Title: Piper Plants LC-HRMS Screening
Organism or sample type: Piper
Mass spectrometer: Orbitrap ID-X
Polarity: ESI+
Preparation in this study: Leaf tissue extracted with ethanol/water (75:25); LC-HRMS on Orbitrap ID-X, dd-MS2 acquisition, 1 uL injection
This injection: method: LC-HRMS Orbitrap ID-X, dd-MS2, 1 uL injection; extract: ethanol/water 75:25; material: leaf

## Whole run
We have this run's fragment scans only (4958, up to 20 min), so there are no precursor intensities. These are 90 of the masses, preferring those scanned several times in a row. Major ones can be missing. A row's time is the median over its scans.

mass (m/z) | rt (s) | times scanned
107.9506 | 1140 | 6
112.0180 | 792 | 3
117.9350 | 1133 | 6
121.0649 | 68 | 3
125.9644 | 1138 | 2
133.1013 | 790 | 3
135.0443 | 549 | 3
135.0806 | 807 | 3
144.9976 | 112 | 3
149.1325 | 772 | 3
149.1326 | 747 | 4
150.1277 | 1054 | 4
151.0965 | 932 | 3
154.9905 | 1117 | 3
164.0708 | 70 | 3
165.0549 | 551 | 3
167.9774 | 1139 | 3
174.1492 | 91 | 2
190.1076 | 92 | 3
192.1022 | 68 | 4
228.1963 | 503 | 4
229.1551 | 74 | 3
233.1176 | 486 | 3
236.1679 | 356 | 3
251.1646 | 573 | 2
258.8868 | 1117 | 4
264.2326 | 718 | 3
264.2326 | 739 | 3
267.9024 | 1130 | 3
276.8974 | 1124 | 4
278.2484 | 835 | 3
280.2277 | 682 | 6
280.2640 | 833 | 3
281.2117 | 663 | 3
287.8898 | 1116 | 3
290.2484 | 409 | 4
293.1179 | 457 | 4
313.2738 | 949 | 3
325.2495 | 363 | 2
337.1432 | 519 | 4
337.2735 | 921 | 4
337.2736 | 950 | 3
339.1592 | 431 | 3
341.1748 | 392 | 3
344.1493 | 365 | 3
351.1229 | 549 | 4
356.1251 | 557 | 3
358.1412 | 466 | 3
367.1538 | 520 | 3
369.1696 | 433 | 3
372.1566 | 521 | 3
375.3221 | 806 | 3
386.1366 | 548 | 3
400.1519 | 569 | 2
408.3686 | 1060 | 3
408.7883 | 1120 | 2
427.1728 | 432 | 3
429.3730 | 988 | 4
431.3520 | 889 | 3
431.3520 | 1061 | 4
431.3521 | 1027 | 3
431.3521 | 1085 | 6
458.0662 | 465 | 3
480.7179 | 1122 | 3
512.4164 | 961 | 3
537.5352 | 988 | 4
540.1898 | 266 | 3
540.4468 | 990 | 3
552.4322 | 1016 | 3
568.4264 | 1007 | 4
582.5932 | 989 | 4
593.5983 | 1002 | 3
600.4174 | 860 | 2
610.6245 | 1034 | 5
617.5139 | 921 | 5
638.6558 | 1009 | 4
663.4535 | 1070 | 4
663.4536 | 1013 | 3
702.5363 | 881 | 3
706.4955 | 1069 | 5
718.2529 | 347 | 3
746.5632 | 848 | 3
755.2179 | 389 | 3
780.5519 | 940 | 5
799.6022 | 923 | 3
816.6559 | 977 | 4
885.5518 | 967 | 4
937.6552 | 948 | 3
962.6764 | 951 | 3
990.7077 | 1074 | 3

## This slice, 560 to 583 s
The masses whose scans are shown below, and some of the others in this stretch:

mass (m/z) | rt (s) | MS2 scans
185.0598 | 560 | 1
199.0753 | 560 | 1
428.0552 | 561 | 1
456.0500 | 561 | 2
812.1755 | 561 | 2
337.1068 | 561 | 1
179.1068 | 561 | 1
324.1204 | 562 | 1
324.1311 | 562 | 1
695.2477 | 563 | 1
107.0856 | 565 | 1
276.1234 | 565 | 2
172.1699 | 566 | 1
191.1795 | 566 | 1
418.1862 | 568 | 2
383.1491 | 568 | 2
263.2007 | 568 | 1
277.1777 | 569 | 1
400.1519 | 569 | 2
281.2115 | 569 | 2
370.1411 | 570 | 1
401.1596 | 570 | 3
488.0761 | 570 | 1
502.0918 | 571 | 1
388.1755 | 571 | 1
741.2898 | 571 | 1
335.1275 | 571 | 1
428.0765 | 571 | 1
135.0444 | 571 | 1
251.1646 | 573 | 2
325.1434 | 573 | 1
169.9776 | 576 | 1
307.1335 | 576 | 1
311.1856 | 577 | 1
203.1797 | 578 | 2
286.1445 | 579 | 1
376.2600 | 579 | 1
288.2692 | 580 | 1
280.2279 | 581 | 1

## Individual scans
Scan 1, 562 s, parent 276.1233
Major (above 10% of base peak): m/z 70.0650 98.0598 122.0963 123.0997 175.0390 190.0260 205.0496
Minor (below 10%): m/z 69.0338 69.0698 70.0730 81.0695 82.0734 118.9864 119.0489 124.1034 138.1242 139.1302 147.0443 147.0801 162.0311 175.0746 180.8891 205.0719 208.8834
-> Likely formula C15H17NO4 ([M+H]+, ion C15H18NO4+). (p = 0.97).
Peak formulas, by exact mass: 205.0496 C11H9O4+ (C4H9N lost) | 190.0260 C10H6O4+• | 175.0390 C10H7O3+ | 147.0443 C9H7O2+ | 122.0963 C8H12N+ | 98.0598 C5H8NO+ | 81.0695 C6H9+ | 70.0650 C4H8N+ | 69.0698 C5H9+
Chance of each structure for C15H17NO4 [M+H]+: 0.49 COc1cc2c(cc1C=CC(=O)N1CCCC1)OCO2 | 0.05 COc1cc(C=CC(=O)N2CCCC2)cc2c1OCO2 | 0.46 something else

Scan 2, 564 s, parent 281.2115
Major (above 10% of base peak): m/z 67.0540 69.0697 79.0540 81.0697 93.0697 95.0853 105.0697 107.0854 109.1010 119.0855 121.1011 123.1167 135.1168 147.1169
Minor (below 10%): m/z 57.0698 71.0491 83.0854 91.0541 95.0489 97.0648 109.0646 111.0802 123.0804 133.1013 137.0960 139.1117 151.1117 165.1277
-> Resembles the [M+H-H2O]+ spectrum of FA 18:2;O (m/z 279.2319); the precursor differs by +O -CH2. Ion formula C17H29O3+. The scaffold is a hypothesis.
Peak formulas, by exact mass: 165.1277 C11H17O+ | 151.1117 C10H15O+ | 147.1169 C11H15+ | 139.1117 C9H15O+ | 137.0960 C9H13O+ | 135.1168 C10H15+ | 133.1013 C10H13+ | 123.1167 C9H15+ | 123.0804 C8H11O+ | 121.1011 C9H13+ | 119.0855 C9H11+ | 111.0802 C7H11O+ | 109.1010 C8H13+ | 109.0646 C7H9O+ | 107.0854 C8H11+ | 105.0697 C8H9+ | 97.0648 C6H9O+ | 95.0853 C7H11+ | 95.0489 C6H7O+ | 93.0697 C7H9+ | 91.0541 C7H7+ | 83.0854 C6H11+ | 81.0697 C6H9+ | 79.0540 C6H7+ | 71.0491 C4H7O+ | 69.0697 C5H9+ | 67.0540 C5H7+ | 57.0698 C4H9+

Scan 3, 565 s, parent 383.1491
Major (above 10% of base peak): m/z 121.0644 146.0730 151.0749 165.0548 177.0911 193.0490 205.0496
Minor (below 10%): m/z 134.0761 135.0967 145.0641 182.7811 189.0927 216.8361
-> Best ion formula, uncertain: C22H23O6+. (p = 0.62).
Peak formulas, by exact mass: 205.0496 C11H9O4+ | 193.0490 C10H9O4+ | 177.0911 C11H13O2+ | 165.0548 C9H9O3+ | 151.0749 C9H11O2+ | 146.0730 C10H10O+• | 145.0641 C10H9O+ | 121.0644 C8H9O+

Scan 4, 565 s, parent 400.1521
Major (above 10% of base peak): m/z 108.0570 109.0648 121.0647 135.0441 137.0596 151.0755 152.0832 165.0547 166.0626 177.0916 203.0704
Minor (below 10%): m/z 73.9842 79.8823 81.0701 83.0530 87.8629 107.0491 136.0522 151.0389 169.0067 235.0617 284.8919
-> Ranked ion formulas (unconfirmed): C18H27NO7P+, score 0.13. By mass alone: 151.0755 C9H11O2+, 121.0647 C8H9O+, 109.0648 C7H9O+, 107.0491 C7H7O+, 81.0701 C6H9+.

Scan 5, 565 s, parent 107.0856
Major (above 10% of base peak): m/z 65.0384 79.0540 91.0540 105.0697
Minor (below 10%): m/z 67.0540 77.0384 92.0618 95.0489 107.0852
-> Composition C8H11+; not identified further. (p = 1.00).
Peak formulas, by exact mass: 107.0852 precursor | 91.0540 C7H7+ (CH4 lost) | 79.0540 C6H7+ (C2H4 lost) | 67.0540 C5H7+ (C3H4 lost) | 65.0384 C5H5+ (C3H6 lost)

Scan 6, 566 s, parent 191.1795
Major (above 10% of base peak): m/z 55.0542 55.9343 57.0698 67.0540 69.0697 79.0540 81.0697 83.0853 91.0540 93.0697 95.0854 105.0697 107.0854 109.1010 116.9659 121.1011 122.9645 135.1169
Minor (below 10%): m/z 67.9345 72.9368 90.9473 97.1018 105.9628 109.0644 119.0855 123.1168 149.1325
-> Composition C14H23+; not identified further. (p = 1.00).
Peak formulas, by exact mass: 149.1325 C11H17+ (C3H6 lost) | 135.1169 C10H15+ (C4H8 lost) | 123.1168 C9H15+ (C5H8 lost) | 121.1011 C9H13+ (C5H10 lost) | 119.0855 C9H11+ (C5H12 lost) | 109.1010 C8H13+ (C6H10 lost) | 107.0854 C8H11+ (C6H12 lost) | 105.0697 C8H9+ (C6H14 lost) | 97.1018 C7H13+ (C7H10 lost) | 95.0854 C7H11+ (C7H12 lost) | 93.0697 C7H9+ (C7H14 lost) | 91.0540 C7H7+ | 83.0853 C6H11+ | 81.0697 C6H9+ | 79.0540 C6H7+ | 69.0697 C5H9+ | 67.0540 C5H7+ | 57.0698 C4H9+ | 55.0542 C4H7+

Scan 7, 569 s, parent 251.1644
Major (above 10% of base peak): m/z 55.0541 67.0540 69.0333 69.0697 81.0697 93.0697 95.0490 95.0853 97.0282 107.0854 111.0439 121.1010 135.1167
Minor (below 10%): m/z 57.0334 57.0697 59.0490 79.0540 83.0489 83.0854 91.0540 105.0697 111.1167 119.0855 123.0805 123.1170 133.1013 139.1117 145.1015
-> Composition C15H23O3+; not identified further. (p = 1.00).
Peak formulas, by exact mass: 145.1015 C11H13+ | 139.1117 C9H15O+ | 135.1167 C10H15+ | 133.1013 C10H13+ | 123.1170 C9H15+ | 123.0805 C8H11O+ | 121.1010 C9H13+ | 119.0855 C9H11+ | 111.1167 C8H15+ | 111.0439 C6H7O2+ | 107.0854 C8H11+ | 105.0697 C8H9+ | 97.0282 C5H5O2+ | 95.0853 C7H11+ | 95.0490 C6H7O+ | 93.0697 C7H9+ | 91.0540 C7H7+ | 83.0854 C6H11+ | 83.0489 C5H7O+ | 81.0697 C6H9+ | 79.0540 C6H7+ | 69.0697 C5H9+ | 69.0333 C4H5O+ | 67.0540 C5H7+ | 59.0490 C3H7O+ | 57.0697 C4H9+ | 57.0334 C3H5O+ | 55.0541 C4H7+

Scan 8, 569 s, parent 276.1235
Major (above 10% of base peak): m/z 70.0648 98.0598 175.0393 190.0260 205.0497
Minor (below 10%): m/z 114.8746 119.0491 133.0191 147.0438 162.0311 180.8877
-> Likely formula C15H17NO4 ([M+H]+, ion C15H18NO4+). (p = 0.99).
Peak formulas, by exact mass: 205.0497 C11H9O4+ (C4H9N lost) | 190.0260 C10H6O4+• | 175.0393 C10H7O3+ | 147.0438 C9H7O2+ | 98.0598 C5H8NO+ | 70.0648 C4H8N+
Chance of each structure for C15H17NO4 [M+H]+: 0.49 COc1cc2c(cc1C=CC(=O)N1CCCC1)OCO2 | 0.05 COc1cc(C=CC(=O)N2CCCC2)cc2c1OCO2 | 0.46 something else

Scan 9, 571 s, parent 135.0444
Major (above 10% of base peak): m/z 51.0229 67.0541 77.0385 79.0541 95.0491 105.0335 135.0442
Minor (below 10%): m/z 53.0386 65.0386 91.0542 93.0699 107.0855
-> Composition C8H7O2+; not identified further. May be an in-source fragment. (p = 1.00).
Peak formulas, by exact mass: 135.0442 precursor | 105.0335 C7H5O+ (CH2O lost) | 91.0542 C7H7+ (CO2 lost) | 79.0541 C6H7+ (C2O2 lost) | 77.0385 C6H5+ (C2H2O2 lost) | 53.0386 C4H5+ (C4H2O2 lost) | 51.0229 C4H3+ (C4H4O2 lost)

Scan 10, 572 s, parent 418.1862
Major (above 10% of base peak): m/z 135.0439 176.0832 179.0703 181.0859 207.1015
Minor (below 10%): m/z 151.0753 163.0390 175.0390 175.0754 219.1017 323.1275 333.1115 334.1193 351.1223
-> Tentatively Isoyatein, COc1cc(CC2COC(=O)C2Cc2ccc3c(c2)OCO3)cc(OC)c1OC (C22H24O7, [M+NH4]+). (p = 0.68). Class: Furanoid lignans.
Peak formulas, by exact mass: 333.1115 C21H17O4+ | 207.1015 C12H15O3+ | 181.0859 C10H13O3+ | 179.0703 C10H11O3+ | 176.0832 C11H12O2+• | 175.0754 C11H11O2+ | 175.0390 C10H7O3+ | 163.0390 C9H7O3+ | 151.0753 C9H11O2+ | 135.0439 C8H7O2+
Chance of each structure for C22H24O7 [M+NH4]+: 0.68 Isoyatein, COc1cc(CC2COC(=O)C2Cc2ccc3c(c2)OCO3)cc(OC)c1OC | 0.32 something else

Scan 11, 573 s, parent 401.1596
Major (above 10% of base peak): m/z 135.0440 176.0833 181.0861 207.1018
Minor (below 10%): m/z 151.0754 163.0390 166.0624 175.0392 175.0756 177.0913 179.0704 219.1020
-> Likely formula C22H24O7 ([M+H]+, ion C22H25O7+). (p = 0.99). Class: Furanoid lignans.
Peak formulas, by exact mass: 207.1018 C12H15O3+ | 181.0861 C10H13O3+ | 179.0704 C10H11O3+ | 176.0833 C11H12O2+• | 175.0756 C11H11O2+ | 175.0392 C10H7O3+ | 163.0390 C9H7O3+ | 151.0754 C9H11O2+ | 135.0440 C8H7O2+
Chance of each structure for C22H24O7 [M+H]+: 0.45 Isoyatein, COc1cc(CC2COC(=O)C2Cc2ccc3c(c2)OCO3)cc(OC)c1OC | 0.07 COc1cc(C=C2C(Cc3ccc4c(c3)OCO4)COC2O)cc(OC)c1OC | 0.48 something else

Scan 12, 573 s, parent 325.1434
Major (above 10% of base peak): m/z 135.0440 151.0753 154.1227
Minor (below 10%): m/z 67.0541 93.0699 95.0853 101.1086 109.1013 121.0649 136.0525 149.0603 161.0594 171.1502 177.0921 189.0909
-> Composition C20H21O4+; not identified further. (p = 0.99).
Peak formulas, by exact mass: 189.0909 C12H13O2+ | 151.0753 C9H11O2+ | 135.0440 C8H7O2+ | 121.0649 C8H9O+

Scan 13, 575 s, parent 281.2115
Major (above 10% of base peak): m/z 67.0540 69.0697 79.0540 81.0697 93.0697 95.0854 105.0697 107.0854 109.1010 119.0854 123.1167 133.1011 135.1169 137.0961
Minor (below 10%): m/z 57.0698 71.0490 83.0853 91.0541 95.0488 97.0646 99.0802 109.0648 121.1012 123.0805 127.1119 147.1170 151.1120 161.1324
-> Composition C17H29O3+; not identified further. (p = 1.00).
Peak formulas, by exact mass: 147.1170 C11H15+ | 137.0961 C9H13O+ | 135.1169 C10H15+ | 133.1011 C10H13+ | 123.1167 C9H15+ | 123.0805 C8H11O+ | 121.1012 C9H13+ | 119.0854 C9H11+ | 109.1010 C8H13+ | 109.0648 C7H9O+ | 107.0854 C8H11+ | 105.0697 C8H9+ | 97.0646 C6H9O+ | 95.0854 C7H11+ | 93.0697 C7H9+ | 91.0541 C7H7+ | 83.0853 C6H11+ | 81.0697 C6H9+ | 79.0540 C6H7+ | 69.0697 C5H9+ | 67.0540 C5H7+ | 57.0698 C4H9+

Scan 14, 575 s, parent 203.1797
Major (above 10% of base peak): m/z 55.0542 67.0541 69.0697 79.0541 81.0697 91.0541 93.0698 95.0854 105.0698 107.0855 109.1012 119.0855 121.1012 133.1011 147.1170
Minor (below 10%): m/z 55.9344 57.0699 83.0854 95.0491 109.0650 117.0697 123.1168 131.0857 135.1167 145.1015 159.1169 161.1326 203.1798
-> Composition C15H23+; not identified further. (p = 1.00).
Peak formulas, by exact mass: 203.1798 precursor | 161.1326 C12H17+ (C3H6 lost) | 147.1170 C11H15+ (C4H8 lost) | 133.1011 C10H13+ (C5H10 lost) | 123.1168 C9H15+ (C6H8 lost) | 121.1012 C9H13+ (C6H10 lost) | 119.0855 C9H11+ (C6H12 lost) | 109.1012 C8H13+ (C7H10 lost) | 107.0855 C8H11+ (C7H12 lost) | 105.0698 C8H9+ (C7H14 lost) | 95.0854 C7H11+ | 93.0698 C7H9+ | 91.0541 C7H7+ | 81.0697 C6H9+ | 79.0541 C6H7+ | 69.0697 C5H9+ | 67.0541 C5H7+ | 55.0542 C4H7+

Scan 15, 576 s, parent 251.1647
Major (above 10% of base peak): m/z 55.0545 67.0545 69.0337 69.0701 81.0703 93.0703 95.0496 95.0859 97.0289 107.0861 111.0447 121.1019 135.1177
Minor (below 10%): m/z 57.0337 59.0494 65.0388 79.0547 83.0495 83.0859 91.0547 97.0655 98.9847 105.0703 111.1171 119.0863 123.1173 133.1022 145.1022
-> Likely formula C15H22O3 ([M+H]+, ion C15H23O3+). (p = 0.90).
Peak formulas, by exact mass: 123.1173 C9H15+ | 121.1019 C9H13+ | 119.0863 C9H11+ | 111.1171 C8H15+ | 111.0447 C6H7O2+ | 107.0861 C8H11+ | 105.0703 C8H9+ | 97.0655 C6H9O+ | 97.0289 C5H5O2+ | 95.0859 C7H11+ | 95.0496 C6H7O+ | 93.0703 C7H9+ | 91.0547 C7H7+ | 83.0859 C6H11+ | 83.0495 C5H7O+ | 81.0703 C6H9+ | 79.0547 C6H7+ | 69.0701 C5H9+ | 69.0337 C4H5O+ | 67.0545 C5H7+ | 65.0388 C5H5+ | 59.0494 C3H7O+ | 57.0337 C3H5O+ | 55.0545 C4H7+

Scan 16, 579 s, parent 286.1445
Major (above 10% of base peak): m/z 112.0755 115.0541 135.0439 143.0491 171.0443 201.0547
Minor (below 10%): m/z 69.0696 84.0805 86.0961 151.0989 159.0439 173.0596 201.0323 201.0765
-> [M+H]+, C17H19NO3, O=C(C=CC=Cc1ccc2c(c1)OCO2)N1CCCCC1, Piperine [level 2]. Compound class: Alkaloids and derivatives.
Peak formulas, by exact mass: 201.0547 C12H9O3+ (*C(=O)C=CC=Cc1ccc2c(c1)OCO2) | 173.0596 C11H9O2+ (*C=CC=Cc1ccc2c(c1)OCO2) | 171.0443 C11H7O2+ | 159.0439 C10H7O2+ | 143.0491 C10H7O+ | 135.0439 C8H7O2+ | 115.0541 C9H7+ | 112.0755 C6H10NO+ (*C(=O)N1CCCCC1) | 86.0961 C5H12N+ (*N1CCCCC1) | 84.0805 C5H10N+ tetrahydropyridinium (piperidine type) | 69.0696 C5H9+

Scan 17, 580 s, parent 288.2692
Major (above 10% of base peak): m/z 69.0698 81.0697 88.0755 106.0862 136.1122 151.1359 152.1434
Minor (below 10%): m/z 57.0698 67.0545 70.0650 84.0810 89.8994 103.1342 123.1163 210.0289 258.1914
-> Best ion formula, uncertain: C20H34N+. (p = 0.76).
Peak formulas, by exact mass: 152.1434 C10H18N+ | 136.1122 C9H14N+ | 123.1163 C9H15+ | 84.0810 C5H10N+ | 81.0697 C6H9+ | 70.0650 C4H8N+ | 69.0698 C5H9+ | 67.0545 C5H7+ | 57.0698 C4H9+

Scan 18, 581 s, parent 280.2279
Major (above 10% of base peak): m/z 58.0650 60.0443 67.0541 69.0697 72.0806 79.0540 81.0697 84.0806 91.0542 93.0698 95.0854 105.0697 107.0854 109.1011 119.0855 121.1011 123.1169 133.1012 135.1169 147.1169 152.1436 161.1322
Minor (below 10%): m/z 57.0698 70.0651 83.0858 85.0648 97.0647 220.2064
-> Composition C17H30NO2+; not identified further. (p = 0.99).
Peak formulas, by exact mass: 220.2064 C15H26N+ (C2H4O2 lost) | 161.1322 C12H17+ | 152.1436 C10H18N+ | 147.1169 C11H15+ | 135.1169 C10H15+ | 133.1012 C10H13+ | 123.1169 C9H15+ | 121.1011 C9H13+ | 119.0855 C9H11+ | 109.1011 C8H13+ | 107.0854 C8H11+ | 105.0697 C8H9+ | 97.0647 C6H9O+ | 95.0854 C7H11+ | 93.0698 C7H9+ | 91.0542 C7H7+ | 85.0648 C5H9O+ | 84.0806 C5H10N+ | 83.0858 C6H11+ | 81.0697 C6H9+ | 79.0540 C6H7+ | 72.0806 C4H10N+ | 70.0651 C4H8N+ | 69.0697 C5H9+ | 67.0541 C5H7+ | 60.0443 C2H6NO+ | 58.0650 C3H8N+ | 57.0698 C4H9+

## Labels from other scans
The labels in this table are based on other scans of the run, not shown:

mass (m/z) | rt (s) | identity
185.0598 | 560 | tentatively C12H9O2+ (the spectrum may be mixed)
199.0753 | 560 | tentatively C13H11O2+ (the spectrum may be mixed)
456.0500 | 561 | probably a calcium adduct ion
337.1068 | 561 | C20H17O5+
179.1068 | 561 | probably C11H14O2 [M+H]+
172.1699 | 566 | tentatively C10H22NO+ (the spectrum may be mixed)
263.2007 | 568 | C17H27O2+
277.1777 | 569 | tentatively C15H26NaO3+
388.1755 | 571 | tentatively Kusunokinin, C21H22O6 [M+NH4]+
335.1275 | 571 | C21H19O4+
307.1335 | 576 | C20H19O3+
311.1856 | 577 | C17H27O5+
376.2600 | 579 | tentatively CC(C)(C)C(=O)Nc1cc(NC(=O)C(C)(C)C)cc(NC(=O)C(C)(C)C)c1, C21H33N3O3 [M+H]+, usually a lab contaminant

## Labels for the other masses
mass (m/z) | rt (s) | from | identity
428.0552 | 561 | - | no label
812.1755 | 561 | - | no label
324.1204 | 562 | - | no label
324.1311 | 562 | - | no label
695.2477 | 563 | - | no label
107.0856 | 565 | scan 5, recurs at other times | C8H11+ (perhaps background, or a peak's tail)
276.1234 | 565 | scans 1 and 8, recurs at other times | probably C15H17NO4 [M+H]+ (perhaps background, or a peak's tail)
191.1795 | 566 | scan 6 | C14H23+
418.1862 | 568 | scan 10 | tentatively Isoyatein, C22H24O7 [M+NH4]+
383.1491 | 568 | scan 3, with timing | probably [M+H-H2O]+ of the molecule that gives 418.1862 (tentatively Isoyatein)
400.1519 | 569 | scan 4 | no label
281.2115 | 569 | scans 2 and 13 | C17H29O3+
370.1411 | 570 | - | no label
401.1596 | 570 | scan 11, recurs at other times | probably C22H24O7 [M+H]+ (perhaps background, or a peak's tail)
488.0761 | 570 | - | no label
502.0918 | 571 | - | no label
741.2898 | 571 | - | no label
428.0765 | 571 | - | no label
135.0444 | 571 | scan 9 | C8H7O2+
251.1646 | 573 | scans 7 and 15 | probably C15H22O3 [M+H]+
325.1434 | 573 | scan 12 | C20H21O4+
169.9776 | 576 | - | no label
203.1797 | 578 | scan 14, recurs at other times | C15H23+ (perhaps background, or a peak's tail)
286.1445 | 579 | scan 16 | putatively Piperine, C17H19NO3 [M+H]+
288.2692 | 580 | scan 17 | tentatively C20H34N+
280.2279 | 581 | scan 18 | C17H30NO2+

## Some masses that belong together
- At 568 s, 2 masses probably come from one molecule, tentatively Isoyatein (C22H24O7): 418.1862 [M+NH4]+ and 383.1491 [M+H-H2O]+.